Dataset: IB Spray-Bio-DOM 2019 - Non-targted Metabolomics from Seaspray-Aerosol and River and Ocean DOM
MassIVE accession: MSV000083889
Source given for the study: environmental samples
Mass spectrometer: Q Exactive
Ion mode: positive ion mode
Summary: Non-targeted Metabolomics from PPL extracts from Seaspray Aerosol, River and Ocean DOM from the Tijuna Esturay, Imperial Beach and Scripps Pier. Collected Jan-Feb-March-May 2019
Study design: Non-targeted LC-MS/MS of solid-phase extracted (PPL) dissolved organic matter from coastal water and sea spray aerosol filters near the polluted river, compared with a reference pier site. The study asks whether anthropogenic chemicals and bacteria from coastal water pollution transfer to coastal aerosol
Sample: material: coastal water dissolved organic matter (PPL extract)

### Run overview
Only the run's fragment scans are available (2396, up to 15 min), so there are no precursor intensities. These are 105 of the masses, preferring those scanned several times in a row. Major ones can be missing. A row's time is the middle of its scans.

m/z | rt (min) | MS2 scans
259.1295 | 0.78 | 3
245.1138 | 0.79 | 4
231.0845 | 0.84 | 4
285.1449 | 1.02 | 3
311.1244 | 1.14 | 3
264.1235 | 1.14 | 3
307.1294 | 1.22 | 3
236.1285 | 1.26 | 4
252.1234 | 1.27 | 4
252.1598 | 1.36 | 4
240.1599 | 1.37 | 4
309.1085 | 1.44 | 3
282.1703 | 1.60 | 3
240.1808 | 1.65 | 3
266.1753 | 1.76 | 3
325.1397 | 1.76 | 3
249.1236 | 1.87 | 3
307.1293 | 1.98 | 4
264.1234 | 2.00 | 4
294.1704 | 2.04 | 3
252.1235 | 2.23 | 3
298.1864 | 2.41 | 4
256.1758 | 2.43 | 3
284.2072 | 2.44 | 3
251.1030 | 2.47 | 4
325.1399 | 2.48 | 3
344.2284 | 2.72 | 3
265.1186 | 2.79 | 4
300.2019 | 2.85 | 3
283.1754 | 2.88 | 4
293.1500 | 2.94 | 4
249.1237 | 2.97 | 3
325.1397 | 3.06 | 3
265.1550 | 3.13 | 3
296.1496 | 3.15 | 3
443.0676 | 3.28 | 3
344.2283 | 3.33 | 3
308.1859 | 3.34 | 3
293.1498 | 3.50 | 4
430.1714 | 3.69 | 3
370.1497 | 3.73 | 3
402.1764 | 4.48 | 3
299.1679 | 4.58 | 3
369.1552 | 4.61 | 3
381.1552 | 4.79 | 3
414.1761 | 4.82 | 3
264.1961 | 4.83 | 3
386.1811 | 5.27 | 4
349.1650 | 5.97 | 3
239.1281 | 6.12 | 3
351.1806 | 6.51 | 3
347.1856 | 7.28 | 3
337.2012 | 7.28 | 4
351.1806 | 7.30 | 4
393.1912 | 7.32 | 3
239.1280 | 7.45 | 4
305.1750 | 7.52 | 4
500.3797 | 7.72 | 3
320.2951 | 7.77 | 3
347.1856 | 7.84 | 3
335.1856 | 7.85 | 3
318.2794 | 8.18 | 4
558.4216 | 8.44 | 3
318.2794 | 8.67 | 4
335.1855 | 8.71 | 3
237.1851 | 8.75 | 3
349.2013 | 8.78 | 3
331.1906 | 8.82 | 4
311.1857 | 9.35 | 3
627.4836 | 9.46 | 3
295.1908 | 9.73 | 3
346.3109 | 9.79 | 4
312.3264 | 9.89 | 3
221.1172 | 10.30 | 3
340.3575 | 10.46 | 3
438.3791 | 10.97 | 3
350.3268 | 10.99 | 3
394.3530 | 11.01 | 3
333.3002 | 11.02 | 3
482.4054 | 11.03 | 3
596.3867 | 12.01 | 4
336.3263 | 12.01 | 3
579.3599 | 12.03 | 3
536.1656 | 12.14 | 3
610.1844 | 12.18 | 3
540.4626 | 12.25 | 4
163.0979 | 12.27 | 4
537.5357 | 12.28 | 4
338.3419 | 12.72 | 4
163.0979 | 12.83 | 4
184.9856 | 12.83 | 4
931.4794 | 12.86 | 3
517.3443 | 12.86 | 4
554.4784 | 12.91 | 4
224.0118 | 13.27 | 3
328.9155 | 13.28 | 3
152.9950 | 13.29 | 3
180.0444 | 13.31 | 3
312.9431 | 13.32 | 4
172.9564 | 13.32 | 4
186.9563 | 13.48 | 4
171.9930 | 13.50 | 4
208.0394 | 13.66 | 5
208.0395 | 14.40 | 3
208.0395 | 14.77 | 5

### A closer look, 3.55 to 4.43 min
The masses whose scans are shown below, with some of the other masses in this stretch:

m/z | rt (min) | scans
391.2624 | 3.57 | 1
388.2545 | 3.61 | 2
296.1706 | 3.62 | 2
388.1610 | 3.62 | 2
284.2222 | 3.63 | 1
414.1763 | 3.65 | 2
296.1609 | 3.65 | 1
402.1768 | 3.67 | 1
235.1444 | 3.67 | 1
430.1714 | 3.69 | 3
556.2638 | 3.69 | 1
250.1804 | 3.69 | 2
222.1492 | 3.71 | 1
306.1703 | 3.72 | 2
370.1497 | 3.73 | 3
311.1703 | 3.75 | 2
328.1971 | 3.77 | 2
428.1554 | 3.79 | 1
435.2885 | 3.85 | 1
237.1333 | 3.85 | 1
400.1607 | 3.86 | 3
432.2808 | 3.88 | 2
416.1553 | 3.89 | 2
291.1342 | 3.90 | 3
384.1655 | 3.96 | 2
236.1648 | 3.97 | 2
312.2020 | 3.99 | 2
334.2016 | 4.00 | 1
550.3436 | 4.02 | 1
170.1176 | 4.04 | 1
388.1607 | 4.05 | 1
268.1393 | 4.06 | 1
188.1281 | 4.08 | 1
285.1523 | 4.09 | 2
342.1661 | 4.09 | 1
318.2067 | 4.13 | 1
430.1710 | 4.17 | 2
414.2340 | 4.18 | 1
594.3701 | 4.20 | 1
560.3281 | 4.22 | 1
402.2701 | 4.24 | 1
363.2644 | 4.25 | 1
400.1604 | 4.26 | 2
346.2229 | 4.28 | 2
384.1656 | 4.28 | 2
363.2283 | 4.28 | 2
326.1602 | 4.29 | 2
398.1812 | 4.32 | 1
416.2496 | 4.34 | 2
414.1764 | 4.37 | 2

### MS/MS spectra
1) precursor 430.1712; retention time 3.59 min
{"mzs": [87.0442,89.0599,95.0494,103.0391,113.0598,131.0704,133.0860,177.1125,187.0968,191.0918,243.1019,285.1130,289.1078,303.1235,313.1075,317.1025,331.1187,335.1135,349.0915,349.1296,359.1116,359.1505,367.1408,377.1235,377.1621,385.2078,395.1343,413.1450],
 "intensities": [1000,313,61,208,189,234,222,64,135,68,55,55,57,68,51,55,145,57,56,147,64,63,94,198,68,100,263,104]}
Ion C19H28NO10+, likely [M+NH4]+ of C19H24O10; structure open. Estimated probability 0.97.
Annotated peaks: 87.0442 C4H7O2+ | 89.0599 C4H9O2+ | 95.0494 C6H7O+ | 103.0391 C4H7O3+ | 113.0598 C6H9O2+ | 131.0704 C6H11O3+ | 133.0860 C6H13O3+ | 177.1125 C8H17O4+ | 187.0968 C9H15O4+ | 191.0918 C8H15O5+ | 285.1130 C17H17O4+ | 289.1078 C16H17O5+ | 303.1235 C17H19O5+ | 313.1075 C18H17O5+ | 317.1025 C17H17O6+ | 331.1187 C18H19O6+ | 335.1135 C17H19O7+ | 349.0915 C17H17O8+ | 377.1235 C19H21O8+ (2 H2O + NH3 lost) | 395.1343 C19H23O9+ (H2O + NH3 lost) | 413.1450 C19H25O10+ (NH3 lost)

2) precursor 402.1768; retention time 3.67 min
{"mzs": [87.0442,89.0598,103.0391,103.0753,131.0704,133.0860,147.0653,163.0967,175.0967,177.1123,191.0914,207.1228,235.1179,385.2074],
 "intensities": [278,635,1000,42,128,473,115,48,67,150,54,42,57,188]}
Ion formula probably C18H28NO9+. Estimated probability 0.60.
Annotated peaks: 87.0442 C4H7O2+ | 89.0598 C4H9O2+ | 103.0391 C4H7O3+ | 103.0753 C5H11O2+ | 131.0704 C6H11O3+ | 133.0860 C6H13O3+ | 147.0653 C6H11O4+ | 163.0967 C7H15O4+ | 175.0967 C8H15O4+ | 177.1123 C8H17O4+ | 191.0914 C8H15O5+ | 207.1228 C9H19O5+ | 235.1179 C10H19O6+

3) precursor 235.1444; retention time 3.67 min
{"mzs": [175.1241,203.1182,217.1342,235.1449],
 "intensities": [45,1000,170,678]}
Ion C13H19N2O2+, likely [M+H]+ of C13H18N2O2; structure open. Estimated probability 0.73.
Annotated peaks: 175.1241 C11H15N2+ (C2H4O2 lost) | 203.1182 C12H15N2O+ (CH4O lost) | 217.1342 C13H17N2O+ (H2O lost) | 235.1449 C13H19N2O2+ (precursor)

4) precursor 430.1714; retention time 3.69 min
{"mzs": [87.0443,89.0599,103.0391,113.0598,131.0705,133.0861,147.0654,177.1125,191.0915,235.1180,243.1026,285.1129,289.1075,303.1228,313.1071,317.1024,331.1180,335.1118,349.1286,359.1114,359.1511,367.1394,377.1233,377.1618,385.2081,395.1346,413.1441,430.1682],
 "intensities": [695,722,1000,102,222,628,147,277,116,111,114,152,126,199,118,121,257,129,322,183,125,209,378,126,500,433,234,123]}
Ion C19H28NO10+, likely [M+NH4]+ of C19H24O10; structure open. Estimated probability 0.98.
Annotated peaks: 87.0443 C4H7O2+ | 89.0599 C4H9O2+ | 103.0391 C4H7O3+ | 113.0598 C6H9O2+ | 131.0705 C6H11O3+ | 133.0861 C6H13O3+ | 147.0654 C6H11O4+ | 177.1125 C8H17O4+ | 191.0915 C8H15O5+ | 235.1180 C10H19O6+ | 285.1129 C17H17O4+ | 289.1075 C16H17O5+ | 303.1228 C17H19O5+ | 313.1071 C18H17O5+ | 317.1024 C17H17O6+ | 331.1180 C18H19O6+ | 349.1286 C18H21O7+ | 367.1394 C18H23O8+ (CH5NO2 lost) | 377.1233 C19H21O8+ (2 H2O + NH3 lost) | 395.1346 C19H23O9+ (H2O + NH3 lost) | 413.1441 C19H25O10+ (NH3 lost) | 430.1682 C19H28NO10+ (precursor)

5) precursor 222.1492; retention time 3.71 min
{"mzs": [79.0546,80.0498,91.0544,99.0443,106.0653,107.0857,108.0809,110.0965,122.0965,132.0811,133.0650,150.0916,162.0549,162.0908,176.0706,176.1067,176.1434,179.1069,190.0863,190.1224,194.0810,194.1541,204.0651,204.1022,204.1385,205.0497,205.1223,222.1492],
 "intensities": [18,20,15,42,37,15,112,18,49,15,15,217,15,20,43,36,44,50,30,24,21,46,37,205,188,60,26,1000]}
Composition C13H20NO2+; not identified further. Estimated probability 1.00.
Annotated peaks: 79.0546 C6H7+ | 80.0498 C5H6N+ | 91.0544 C7H7+ | 99.0443 C5H7O2+ | 106.0653 C7H8N+ | 107.0857 C8H11+ | 108.0809 C7H10N+ | 110.0965 C7H12N+ | 122.0965 C8H12N+ | 132.0811 C9H10N+ (C4H10O2 lost) | 133.0650 C9H9O+ (C4H11NO lost) | 150.0916 C9H12NO+ (C4H8O lost) | 162.0908 C10H12NO+ (C3H8O lost) | 176.1067 C11H14NO+ (C2H6O lost) | 176.1434 C12H18N+ (CH2O2 lost) | 179.1069 C11H15O2+ (C2H5N lost) | 190.1224 C12H16NO+ (CH4O lost) | 194.1541 C12H20NO+ (CO lost) | 204.1385 C13H18NO+ (H2O lost) | 205.1223 C13H17O2+ (NH3 lost) | 222.1492 C13H20NO2+ (precursor)

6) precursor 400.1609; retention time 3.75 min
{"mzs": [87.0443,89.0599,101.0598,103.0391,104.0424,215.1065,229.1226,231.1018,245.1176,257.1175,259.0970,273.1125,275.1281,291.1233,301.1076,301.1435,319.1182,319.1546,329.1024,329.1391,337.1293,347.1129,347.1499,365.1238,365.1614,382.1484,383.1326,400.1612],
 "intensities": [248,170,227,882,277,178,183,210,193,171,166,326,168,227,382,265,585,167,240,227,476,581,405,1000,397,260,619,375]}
Ion C18H26NO9+, likely [M+NH4]+ of C18H22O9; structure open. Estimated probability 0.97.
Annotated peaks: 87.0443 C4H7O2+ | 89.0599 C4H9O2+ | 101.0598 C5H9O2+ | 103.0391 C4H7O3+ | 215.1065 C14H15O2+ | 229.1226 C15H17O2+ | 231.1018 C14H15O3+ | 245.1176 C15H17O3+ | 257.1175 C16H17O3+ | 259.0970 C15H15O4+ | 273.1125 C16H17O4+ | 275.1281 C16H19O4+ | 291.1233 C16H19O5+ | 301.1076 C17H17O5+ | 319.1182 C17H19O6+ | 329.1024 C18H17O6+ | 337.1293 C17H21O7+ (CH5NO2 lost) | 347.1129 C18H19O7+ (2 H2O + NH3 lost) | 365.1238 C18H21O8+ (H2O + NH3 lost) | 400.1612 C18H26NO9+ (precursor)

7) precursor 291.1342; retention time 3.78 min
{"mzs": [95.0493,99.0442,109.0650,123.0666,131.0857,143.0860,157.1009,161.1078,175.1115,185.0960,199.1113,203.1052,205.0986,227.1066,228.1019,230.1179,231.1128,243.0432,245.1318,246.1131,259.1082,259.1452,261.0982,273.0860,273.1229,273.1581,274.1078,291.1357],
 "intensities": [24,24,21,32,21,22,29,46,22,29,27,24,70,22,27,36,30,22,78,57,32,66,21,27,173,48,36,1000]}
Composition C15H19N2O4+; not identified further. Estimated probability 0.99.
Annotated peaks: 95.0493 C6H7O+ | 99.0442 C5H7O2+ | 109.0650 C7H9O+ | 131.0857 C10H11+ | 143.0860 C11H11+ | 157.1009 C12H13+ | 161.1078 C10H13N2+ | 175.1115 C12H15O+ | 185.0960 C13H13O+ | 199.1113 C14H15O+ (CH4N2O3 lost) | 228.1019 C14H14NO2+ (CH5NO2 lost) | 230.1179 C14H16NO2+ (CH3NO2 lost) | 231.1128 C13H15N2O2+ (C2H4O2 lost) | 246.1131 C14H16NO3+ (CH3NO lost) | 259.1082 C14H15N2O3+ (CH4O lost) | 273.1229 C15H17N2O3+ (H2O lost) | 274.1078 C15H16NO4+ (NH3 lost) | 291.1357 C15H19N2O4+ (precursor)

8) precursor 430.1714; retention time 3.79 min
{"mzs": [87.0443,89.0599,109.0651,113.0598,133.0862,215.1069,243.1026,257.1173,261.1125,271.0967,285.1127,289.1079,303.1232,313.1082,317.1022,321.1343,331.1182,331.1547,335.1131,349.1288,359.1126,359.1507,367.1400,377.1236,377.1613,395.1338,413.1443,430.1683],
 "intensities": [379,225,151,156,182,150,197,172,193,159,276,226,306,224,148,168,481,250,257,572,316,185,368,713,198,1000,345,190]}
Ion C19H28NO10+, likely [M+NH4]+ of C19H24O10; structure open. Estimated probability 0.95.
Annotated peaks: 87.0443 C4H7O2+ | 89.0599 C4H9O2+ | 109.0651 C7H9O+ | 113.0598 C6H9O2+ | 133.0862 C6H13O3+ | 215.1069 C14H15O2+ | 257.1173 C16H17O3+ | 261.1125 C15H17O4+ | 271.0967 C16H15O4+ | 285.1127 C17H17O4+ | 289.1079 C16H17O5+ | 303.1232 C17H19O5+ | 313.1082 C18H17O5+ | 317.1022 C17H17O6+ | 321.1343 C17H21O6+ | 331.1182 C18H19O6+ | 335.1131 C17H19O7+ | 349.1288 C18H21O7+ | 359.1126 C19H19O7+ | 367.1400 C18H23O8+ (CH5NO2 lost) | 377.1236 C19H21O8+ (2 H2O + NH3 lost) | 395.1338 C19H23O9+ (H2O + NH3 lost) | 413.1443 C19H25O10+ (NH3 lost) | 430.1683 C19H28NO10+ (precursor)

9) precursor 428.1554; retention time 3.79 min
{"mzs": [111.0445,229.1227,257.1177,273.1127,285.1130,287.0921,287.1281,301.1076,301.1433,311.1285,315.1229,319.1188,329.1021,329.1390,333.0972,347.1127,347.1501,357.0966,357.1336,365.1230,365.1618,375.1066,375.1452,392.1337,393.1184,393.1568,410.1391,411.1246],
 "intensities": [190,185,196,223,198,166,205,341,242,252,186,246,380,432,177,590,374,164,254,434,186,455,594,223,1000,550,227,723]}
Composition C19H26NO10+; not identified further. Estimated probability 0.99.
Annotated peaks: 111.0445 C6H7O2+ | 229.1227 C15H17O2+ | 257.1177 C16H17O3+ | 273.1127 C16H17O4+ | 285.1130 C17H17O4+ | 287.0921 C16H15O5+ | 287.1281 C17H19O4+ | 301.1076 C17H17O5+ | 301.1433 C18H21O4+ | 315.1229 C18H19O5+ | 319.1188 C17H19O6+ | 329.1021 C18H17O6+ | 333.0972 C17H17O7+ | 347.1127 C18H19O7+ | 357.0966 C19H17O7+ | 365.1230 C18H21O8+ (CH5NO2 lost) | 392.1337 C19H22NO8+ (2 H2O lost) | 393.1184 C19H21O9+ (H2O + NH3 lost)

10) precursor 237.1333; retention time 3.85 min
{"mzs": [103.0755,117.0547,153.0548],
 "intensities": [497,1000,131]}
Ion C10H21O6+, likely [M+H]+ of C10H20O6; structure open. Estimated probability 0.97.
Annotated peaks: 103.0755 C5H11O2+ | 117.0547 C5H9O3+ | 153.0548 C8H9O3+
Candidates for C10H20O6 [M+H]+, with the chance of each: methyl 2-[2-[2-(2-methoxyethoxy)ethoxy]ethoxy]acetate, COCCOCCOCCOCC(=O)OC (39%) | 2-[2-(2-methoxyethoxy)ethoxy]ethyl 2-methoxyacetate, COCCOCCOCCOC(=O)COC (24%) | other (37%)

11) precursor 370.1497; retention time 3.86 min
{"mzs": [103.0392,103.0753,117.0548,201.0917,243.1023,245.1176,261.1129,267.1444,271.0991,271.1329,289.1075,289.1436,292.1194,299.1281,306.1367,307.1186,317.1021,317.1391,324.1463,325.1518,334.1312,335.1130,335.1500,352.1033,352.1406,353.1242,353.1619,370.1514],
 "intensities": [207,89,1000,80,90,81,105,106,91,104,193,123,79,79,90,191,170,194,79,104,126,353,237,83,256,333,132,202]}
Composition C17H24NO8+; not identified further. Estimated probability 0.98.
Annotated peaks: 103.0392 C4H7O3+ | 103.0753 C5H11O2+ | 117.0548 C5H9O3+ | 201.0917 C13H13O2+ | 243.1023 C15H15O3+ | 245.1176 C15H17O3+ | 261.1129 C15H17O4+ | 289.1075 C16H17O5+ | 307.1186 C16H19O6+ (CH5NO2 lost) | 317.1021 C17H17O6+ (2 H2O + NH3 lost) | 325.1518 C16H23NO6+• | 335.1130 C17H19O7+ (H2O + NH3 lost) | 353.1242 C17H21O8+ (NH3 lost) | 370.1514 C17H24NO8+ (precursor)

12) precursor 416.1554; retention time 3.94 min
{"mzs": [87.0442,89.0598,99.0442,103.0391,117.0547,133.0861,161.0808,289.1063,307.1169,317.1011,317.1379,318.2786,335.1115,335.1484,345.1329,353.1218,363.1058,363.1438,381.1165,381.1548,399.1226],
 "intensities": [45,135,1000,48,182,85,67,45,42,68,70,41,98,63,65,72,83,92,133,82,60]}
Ion C18H26NO10+, likely [M+NH4]+ of C18H22O10; structure open. Estimated probability 0.97.
Annotated peaks: 87.0442 C4H7O2+ | 89.0598 C4H9O2+ | 99.0442 C5H7O2+ | 103.0391 C4H7O3+ | 117.0547 C5H9O3+ | 133.0861 C6H13O3+ | 161.0808 C7H13O4+

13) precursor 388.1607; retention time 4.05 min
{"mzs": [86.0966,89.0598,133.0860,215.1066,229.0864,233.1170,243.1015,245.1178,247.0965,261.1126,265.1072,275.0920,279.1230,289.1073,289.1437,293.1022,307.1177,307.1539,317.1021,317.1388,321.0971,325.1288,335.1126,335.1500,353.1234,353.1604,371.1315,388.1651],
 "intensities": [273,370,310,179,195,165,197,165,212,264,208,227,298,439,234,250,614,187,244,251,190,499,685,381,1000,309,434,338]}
Composition C17H26NO9+; not identified further. Estimated probability 1.00.
Annotated peaks: 89.0598 C4H9O2+ | 133.0860 C6H13O3+ | 215.1066 C14H15O2+ | 229.0864 C14H13O3+ | 233.1170 C14H17O3+ | 243.1015 C15H15O3+ | 245.1178 C15H17O3+ | 247.0965 C14H15O4+ | 261.1126 C15H17O4+ | 265.1072 C14H17O5+ | 275.0920 C15H15O5+ | 279.1230 C15H19O5+ | 289.1073 C16H17O5+ | 293.1022 C15H17O6+ | 307.1177 C16H19O6+ | 317.1021 C17H17O6+ | 321.0971 C16H17O7+ | 325.1288 C16H21O7+ (CH5NO2 lost) | 335.1126 C17H19O7+ (2 H2O + NH3 lost) | 353.1234 C17H21O8+ (H2O + NH3 lost) | 388.1651 C17H26NO9+ (precursor)

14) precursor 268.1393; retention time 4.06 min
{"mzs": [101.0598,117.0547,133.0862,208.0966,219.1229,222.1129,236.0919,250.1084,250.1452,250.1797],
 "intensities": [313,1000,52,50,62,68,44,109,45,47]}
Ion C10H22NO7+, likely [M+NH4]+ of C10H18O7; structure open. Estimated probability 0.91.
Annotated peaks: 101.0598 C5H9O2+ | 117.0547 C5H9O3+ | 133.0862 C6H13O3+

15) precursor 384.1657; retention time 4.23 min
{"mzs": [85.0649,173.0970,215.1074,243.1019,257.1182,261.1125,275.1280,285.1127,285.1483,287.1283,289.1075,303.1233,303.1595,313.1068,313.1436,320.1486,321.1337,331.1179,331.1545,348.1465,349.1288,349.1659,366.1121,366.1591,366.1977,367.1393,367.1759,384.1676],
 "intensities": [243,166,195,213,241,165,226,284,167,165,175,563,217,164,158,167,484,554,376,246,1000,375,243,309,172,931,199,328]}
Ion C18H26NO8+, likely [M+NH4]+ of C18H22O8; structure open. Estimated probability 0.95.
Annotated peaks: 85.0649 C5H9O+ | 173.0970 C12H13O+ | 215.1074 C14H15O2+ | 243.1019 C15H15O3+ | 257.1182 C16H17O3+ | 261.1125 C15H17O4+ | 275.1280 C16H19O4+ | 285.1127 C17H17O4+ | 287.1283 C17H19O4+ | 289.1075 C16H17O5+ | 303.1233 C17H19O5+ | 313.1068 C18H17O5+ | 321.1337 C17H21O6+ (CH5NO2 lost) | 331.1179 C18H19O6+ (2 H2O + NH3 lost) | 349.1288 C18H21O7+ (H2O + NH3 lost) | 367.1393 C18H23O8+ (NH3 lost) | 384.1676 C18H26NO8+ (precursor)

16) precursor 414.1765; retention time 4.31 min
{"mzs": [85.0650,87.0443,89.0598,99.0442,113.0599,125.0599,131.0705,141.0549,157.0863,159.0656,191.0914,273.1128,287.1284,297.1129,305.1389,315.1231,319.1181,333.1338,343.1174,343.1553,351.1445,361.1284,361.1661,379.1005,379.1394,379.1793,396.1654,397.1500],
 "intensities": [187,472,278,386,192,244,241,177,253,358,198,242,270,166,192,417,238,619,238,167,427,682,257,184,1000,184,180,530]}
Composition C19H28NO9+; not identified further. Estimated probability 1.00.
Annotated peaks: 85.0650 C5H9O+ | 87.0443 C4H7O2+ | 89.0598 C4H9O2+ | 99.0442 C5H7O2+ | 113.0599 C6H9O2+ | 125.0599 C7H9O2+ | 131.0705 C6H11O3+ | 141.0549 C7H9O3+ | 157.0863 C8H13O3+ | 159.0656 C7H11O4+ | 191.0914 C8H15O5+ | 273.1128 C16H17O4+ | 287.1284 C17H19O4+ | 297.1129 C18H17O4+ | 305.1389 C17H21O5+ | 315.1231 C18H19O5+ | 319.1181 C17H19O6+ | 333.1338 C18H21O6+ | 343.1174 C19H19O6+ | 351.1445 C18H23O7+ (CH5NO2 lost) | 361.1284 C19H21O7+ (2 H2O + NH3 lost) | 379.1394 C19H23O8+ (H2O + NH3 lost) | 396.1654 C19H26NO8+ (H2O lost) | 397.1500 C19H25O9+ (NH3 lost)

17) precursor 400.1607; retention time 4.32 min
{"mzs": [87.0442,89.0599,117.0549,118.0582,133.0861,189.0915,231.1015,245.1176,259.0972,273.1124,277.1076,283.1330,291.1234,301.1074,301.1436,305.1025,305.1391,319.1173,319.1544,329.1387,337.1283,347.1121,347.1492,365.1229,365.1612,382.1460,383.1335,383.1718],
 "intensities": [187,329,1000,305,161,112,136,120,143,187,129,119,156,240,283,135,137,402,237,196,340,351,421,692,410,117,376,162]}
Ion C18H26NO9+, likely [M+NH4]+ of C18H22O9; structure open. Estimated probability 0.94.
Annotated peaks: 87.0442 C4H7O2+ | 89.0599 C4H9O2+ | 117.0549 C5H9O3+ | 133.0861 C6H13O3+ | 189.0915 C12H13O2+ | 231.1015 C14H15O3+ | 245.1176 C15H17O3+ | 259.0972 C15H15O4+ | 273.1124 C16H17O4+ | 277.1076 C15H17O5+ | 291.1234 C16H19O5+ | 301.1074 C17H17O5+ | 305.1025 C16H17O6+ | 305.1391 C17H21O5+ (CH5NO4 lost) | 319.1173 C17H19O6+ | 337.1283 C17H21O7+ (CH5NO2 lost) | 347.1121 C18H19O7+ (2 H2O + NH3 lost) | 365.1229 C18H21O8+ (H2O + NH3 lost) | 383.1335 C18H23O9+ (NH3 lost)

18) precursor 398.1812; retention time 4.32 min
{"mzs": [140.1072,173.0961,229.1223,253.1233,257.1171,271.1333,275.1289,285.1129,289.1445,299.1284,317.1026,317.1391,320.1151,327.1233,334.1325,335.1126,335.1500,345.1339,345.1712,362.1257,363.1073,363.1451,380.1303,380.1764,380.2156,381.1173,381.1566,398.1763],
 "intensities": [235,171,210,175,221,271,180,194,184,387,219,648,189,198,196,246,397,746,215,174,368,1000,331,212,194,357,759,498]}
Composition C19H28NO8+; not identified further. Estimated probability 1.00.
Annotated peaks: 173.0961 C12H13O+ | 229.1223 C15H17O2+ | 253.1233 C17H17O2+ | 257.1171 C16H17O3+ | 271.1333 C17H19O3+ | 275.1289 C16H19O4+ | 285.1129 C17H17O4+ | 289.1445 C17H21O4+ | 299.1284 C18H19O4+ | 317.1026 C17H17O6+ | 317.1391 C18H21O5+ | 327.1233 C19H19O5+ | 335.1126 C17H19O7+ | 335.1500 C18H23O6+ (CH5NO2 lost) | 345.1339 C19H21O6+ (2 H2O + NH3 lost) | 363.1451 C19H23O7+ (H2O + NH3 lost)

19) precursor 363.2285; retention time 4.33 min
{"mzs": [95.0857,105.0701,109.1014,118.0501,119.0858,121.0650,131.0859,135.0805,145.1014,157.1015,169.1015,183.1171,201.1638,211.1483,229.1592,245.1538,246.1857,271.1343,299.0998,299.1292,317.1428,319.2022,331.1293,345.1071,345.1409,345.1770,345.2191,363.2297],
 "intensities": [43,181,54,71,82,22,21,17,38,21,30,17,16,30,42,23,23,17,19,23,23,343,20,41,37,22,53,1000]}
Composition C20H31N2O4+; not identified further. Estimated probability 0.92.
Annotated peaks: 95.0857 C7H11+ | 105.0701 C8H9+ | 109.1014 C8H13+ | 118.0501 C4H8NO3+ | 119.0858 C9H11+ | 121.0650 C8H9O+ | 131.0859 C10H11+ | 135.0805 C9H11O+ | 145.1014 C11H13+ | 157.1015 C12H13+ | 169.1015 C13H13+ | 183.1171 C14H15+ | 201.1638 C15H21+ | 211.1483 C16H19+ | 229.1592 C16H21O+ | 245.1538 C16H21O2+ | 246.1857 C16H24NO+ | 319.2022 C18H27N2O3+ (C2H4O lost) | 363.2297 C20H31N2O4+ (precursor)

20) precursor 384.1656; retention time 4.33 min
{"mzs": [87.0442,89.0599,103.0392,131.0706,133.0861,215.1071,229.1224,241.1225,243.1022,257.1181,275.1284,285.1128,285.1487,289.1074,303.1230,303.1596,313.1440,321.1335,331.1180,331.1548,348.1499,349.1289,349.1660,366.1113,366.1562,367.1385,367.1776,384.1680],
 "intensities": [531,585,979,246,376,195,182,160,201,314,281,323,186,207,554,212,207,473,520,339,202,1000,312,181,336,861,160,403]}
Composition C18H26NO8+; not identified further. Estimated probability 1.00.
Annotated peaks: 87.0442 C4H7O2+ | 89.0599 C4H9O2+ | 103.0392 C4H7O3+ | 131.0706 C6H11O3+ | 133.0861 C6H13O3+ | 215.1071 C14H15O2+ | 229.1224 C15H17O2+ | 241.1225 C16H17O2+ | 243.1022 C15H15O3+ | 257.1181 C16H17O3+ | 275.1284 C16H19O4+ | 285.1128 C17H17O4+ | 289.1074 C16H17O5+ | 303.1230 C17H19O5+ | 321.1335 C17H21O6+ (CH5NO2 lost) | 331.1180 C18H19O6+ (2 H2O + NH3 lost) | 349.1289 C18H21O7+ (H2O + NH3 lost) | 367.1385 C18H23O8+ (NH3 lost) | 384.1680 C18H26NO8+ (precursor)

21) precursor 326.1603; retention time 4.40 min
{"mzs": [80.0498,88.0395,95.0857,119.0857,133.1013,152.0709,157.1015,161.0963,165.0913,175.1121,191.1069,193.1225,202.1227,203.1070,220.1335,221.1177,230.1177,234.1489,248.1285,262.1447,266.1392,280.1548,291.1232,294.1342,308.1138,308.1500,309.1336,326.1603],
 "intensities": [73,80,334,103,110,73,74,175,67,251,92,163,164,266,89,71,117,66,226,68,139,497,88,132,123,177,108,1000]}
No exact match. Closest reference: 3-Pyrrolidineacetic acid, 2-carboxy-4-[(1Z,3E,5R)-5-carboxy-1-methyl-1,3-hexadien-1-yl]-, (2S,3S,4S)-, CC(=CC=CC(C)C(=O)O)C1CNC(C(=O)O)C1CC(=O)O ([M+H]+ 312.1442), shifted by +14.0157 (+CH2). Formula C16H23NO6, [M+H]+. The scaffold is a hypothesis.
Annotated peaks: 80.0498 C5H6N+ | 88.0395 C3H6NO2+ | 95.0857 C7H11+ | 119.0857 C9H11+ | 133.1013 C10H13+ | 152.0709 C8H10NO2+ | 157.1015 C12H13+ | 161.0963 C11H13O+ | 165.0913 C10H13O2+ | 175.1121 C12H15O+ | 191.1069 C12H15O2+ | 193.1225 C12H17O2+ | 202.1227 C13H16NO+ | 203.1070 C13H15O2+ | 220.1335 C13H18NO2+ | 221.1177 C13H17O3+ | 230.1177 C14H16NO2+ | 234.1489 C14H20NO2+ (C2H4O4 lost) | 248.1285 C14H18NO3+ (C2H6O3 lost) | 262.1447 C15H20NO3+ (CH2O2 + H2O lost) | 266.1392 C14H20NO4+ (C2H4O2 lost) | 280.1548 C15H22NO4+ (CH2O2 lost) | 294.1342 C15H20NO5+ (CH4O lost) | 308.1500 C16H22NO5+ (H2O lost) | 326.1603 C16H24NO6+ (precursor)

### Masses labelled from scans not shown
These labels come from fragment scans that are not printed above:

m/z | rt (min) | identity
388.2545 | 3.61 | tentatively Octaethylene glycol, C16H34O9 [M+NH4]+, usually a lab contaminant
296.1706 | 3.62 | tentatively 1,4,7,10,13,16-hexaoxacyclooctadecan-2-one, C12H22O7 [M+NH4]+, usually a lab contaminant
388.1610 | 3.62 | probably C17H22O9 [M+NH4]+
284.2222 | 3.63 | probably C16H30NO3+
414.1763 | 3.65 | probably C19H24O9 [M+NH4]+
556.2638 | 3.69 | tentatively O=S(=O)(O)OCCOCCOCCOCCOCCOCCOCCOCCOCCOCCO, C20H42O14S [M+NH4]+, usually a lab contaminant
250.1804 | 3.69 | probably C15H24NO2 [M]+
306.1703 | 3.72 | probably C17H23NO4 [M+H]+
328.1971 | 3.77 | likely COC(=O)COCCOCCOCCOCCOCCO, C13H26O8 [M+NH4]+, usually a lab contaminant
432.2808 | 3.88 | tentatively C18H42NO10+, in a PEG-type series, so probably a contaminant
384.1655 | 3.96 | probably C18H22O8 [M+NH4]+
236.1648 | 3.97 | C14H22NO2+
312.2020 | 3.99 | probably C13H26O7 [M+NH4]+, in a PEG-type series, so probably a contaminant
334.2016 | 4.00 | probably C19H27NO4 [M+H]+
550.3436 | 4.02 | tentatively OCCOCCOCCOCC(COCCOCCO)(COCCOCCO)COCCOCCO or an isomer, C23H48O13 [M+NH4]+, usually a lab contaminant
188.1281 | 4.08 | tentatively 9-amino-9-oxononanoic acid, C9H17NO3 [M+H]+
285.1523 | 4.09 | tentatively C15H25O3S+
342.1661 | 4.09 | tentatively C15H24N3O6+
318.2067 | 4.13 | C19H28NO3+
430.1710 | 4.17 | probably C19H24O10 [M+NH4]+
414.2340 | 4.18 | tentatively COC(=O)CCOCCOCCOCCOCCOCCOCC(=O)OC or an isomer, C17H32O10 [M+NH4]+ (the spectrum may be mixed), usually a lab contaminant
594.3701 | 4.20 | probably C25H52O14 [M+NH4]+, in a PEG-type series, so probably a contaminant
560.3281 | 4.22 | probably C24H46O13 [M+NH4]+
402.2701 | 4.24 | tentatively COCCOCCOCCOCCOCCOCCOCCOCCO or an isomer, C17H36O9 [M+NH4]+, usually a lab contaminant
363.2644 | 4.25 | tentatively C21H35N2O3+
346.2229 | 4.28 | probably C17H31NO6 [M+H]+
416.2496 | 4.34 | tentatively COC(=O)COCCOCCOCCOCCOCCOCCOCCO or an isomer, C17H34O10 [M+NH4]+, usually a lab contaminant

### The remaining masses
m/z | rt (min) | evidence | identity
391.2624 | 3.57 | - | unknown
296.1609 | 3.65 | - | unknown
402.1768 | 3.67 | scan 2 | tentatively C18H28NO9+
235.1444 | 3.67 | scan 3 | probably C13H18N2O2 [M+H]+
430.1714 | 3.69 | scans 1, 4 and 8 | probably C19H24O10 [M+NH4]+
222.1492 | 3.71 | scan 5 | C13H20NO2+
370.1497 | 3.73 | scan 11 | C17H24NO8+
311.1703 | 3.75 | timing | probably [M+H]+ of the molecule that gives 328.1971 (likely COC(=O)COCCOCCOCCOCCOCCO), usually a lab contaminant
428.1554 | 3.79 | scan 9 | C19H26NO10+
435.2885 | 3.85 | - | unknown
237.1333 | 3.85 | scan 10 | probably C10H20O6 [M+H]+
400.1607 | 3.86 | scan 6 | probably C18H22O9 [M+NH4]+
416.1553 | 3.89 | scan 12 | probably C18H22O10 [M+NH4]+
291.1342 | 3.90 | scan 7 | C15H19N2O4+
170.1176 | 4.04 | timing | probably [M+H-H2O]+ of the molecule that gives 188.1281 (tentatively 9-amino-9-oxononanoic acid)
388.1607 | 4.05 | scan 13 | C17H26NO9+
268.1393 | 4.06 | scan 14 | probably C10H18O7 [M+NH4]+
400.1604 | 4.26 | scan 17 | probably C18H22O9 [M+NH4]+
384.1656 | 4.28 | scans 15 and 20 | probably C18H22O8 [M+NH4]+
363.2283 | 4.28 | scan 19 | C20H31N2O4+
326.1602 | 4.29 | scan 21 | probably C16H23NO6 [M+H]+
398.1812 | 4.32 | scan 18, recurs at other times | C19H28NO8+ (perhaps background, or a peak's tail)
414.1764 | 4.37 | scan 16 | C19H28NO9+

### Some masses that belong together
- At 3.77 min, 2 masses probably come from one molecule, likely COC(=O)COCCOCCOCCOCCOCCO (C13H26O8), usually a lab contaminant: 328.1971 [M+NH4]+ and 311.1703 [M+H]+.
- At 4.08 min, 2 masses probably come from one molecule, tentatively 9-amino-9-oxononanoic acid (C9H17NO3): 188.1281 [M+H]+ and 170.1176 [M+H-H2O]+.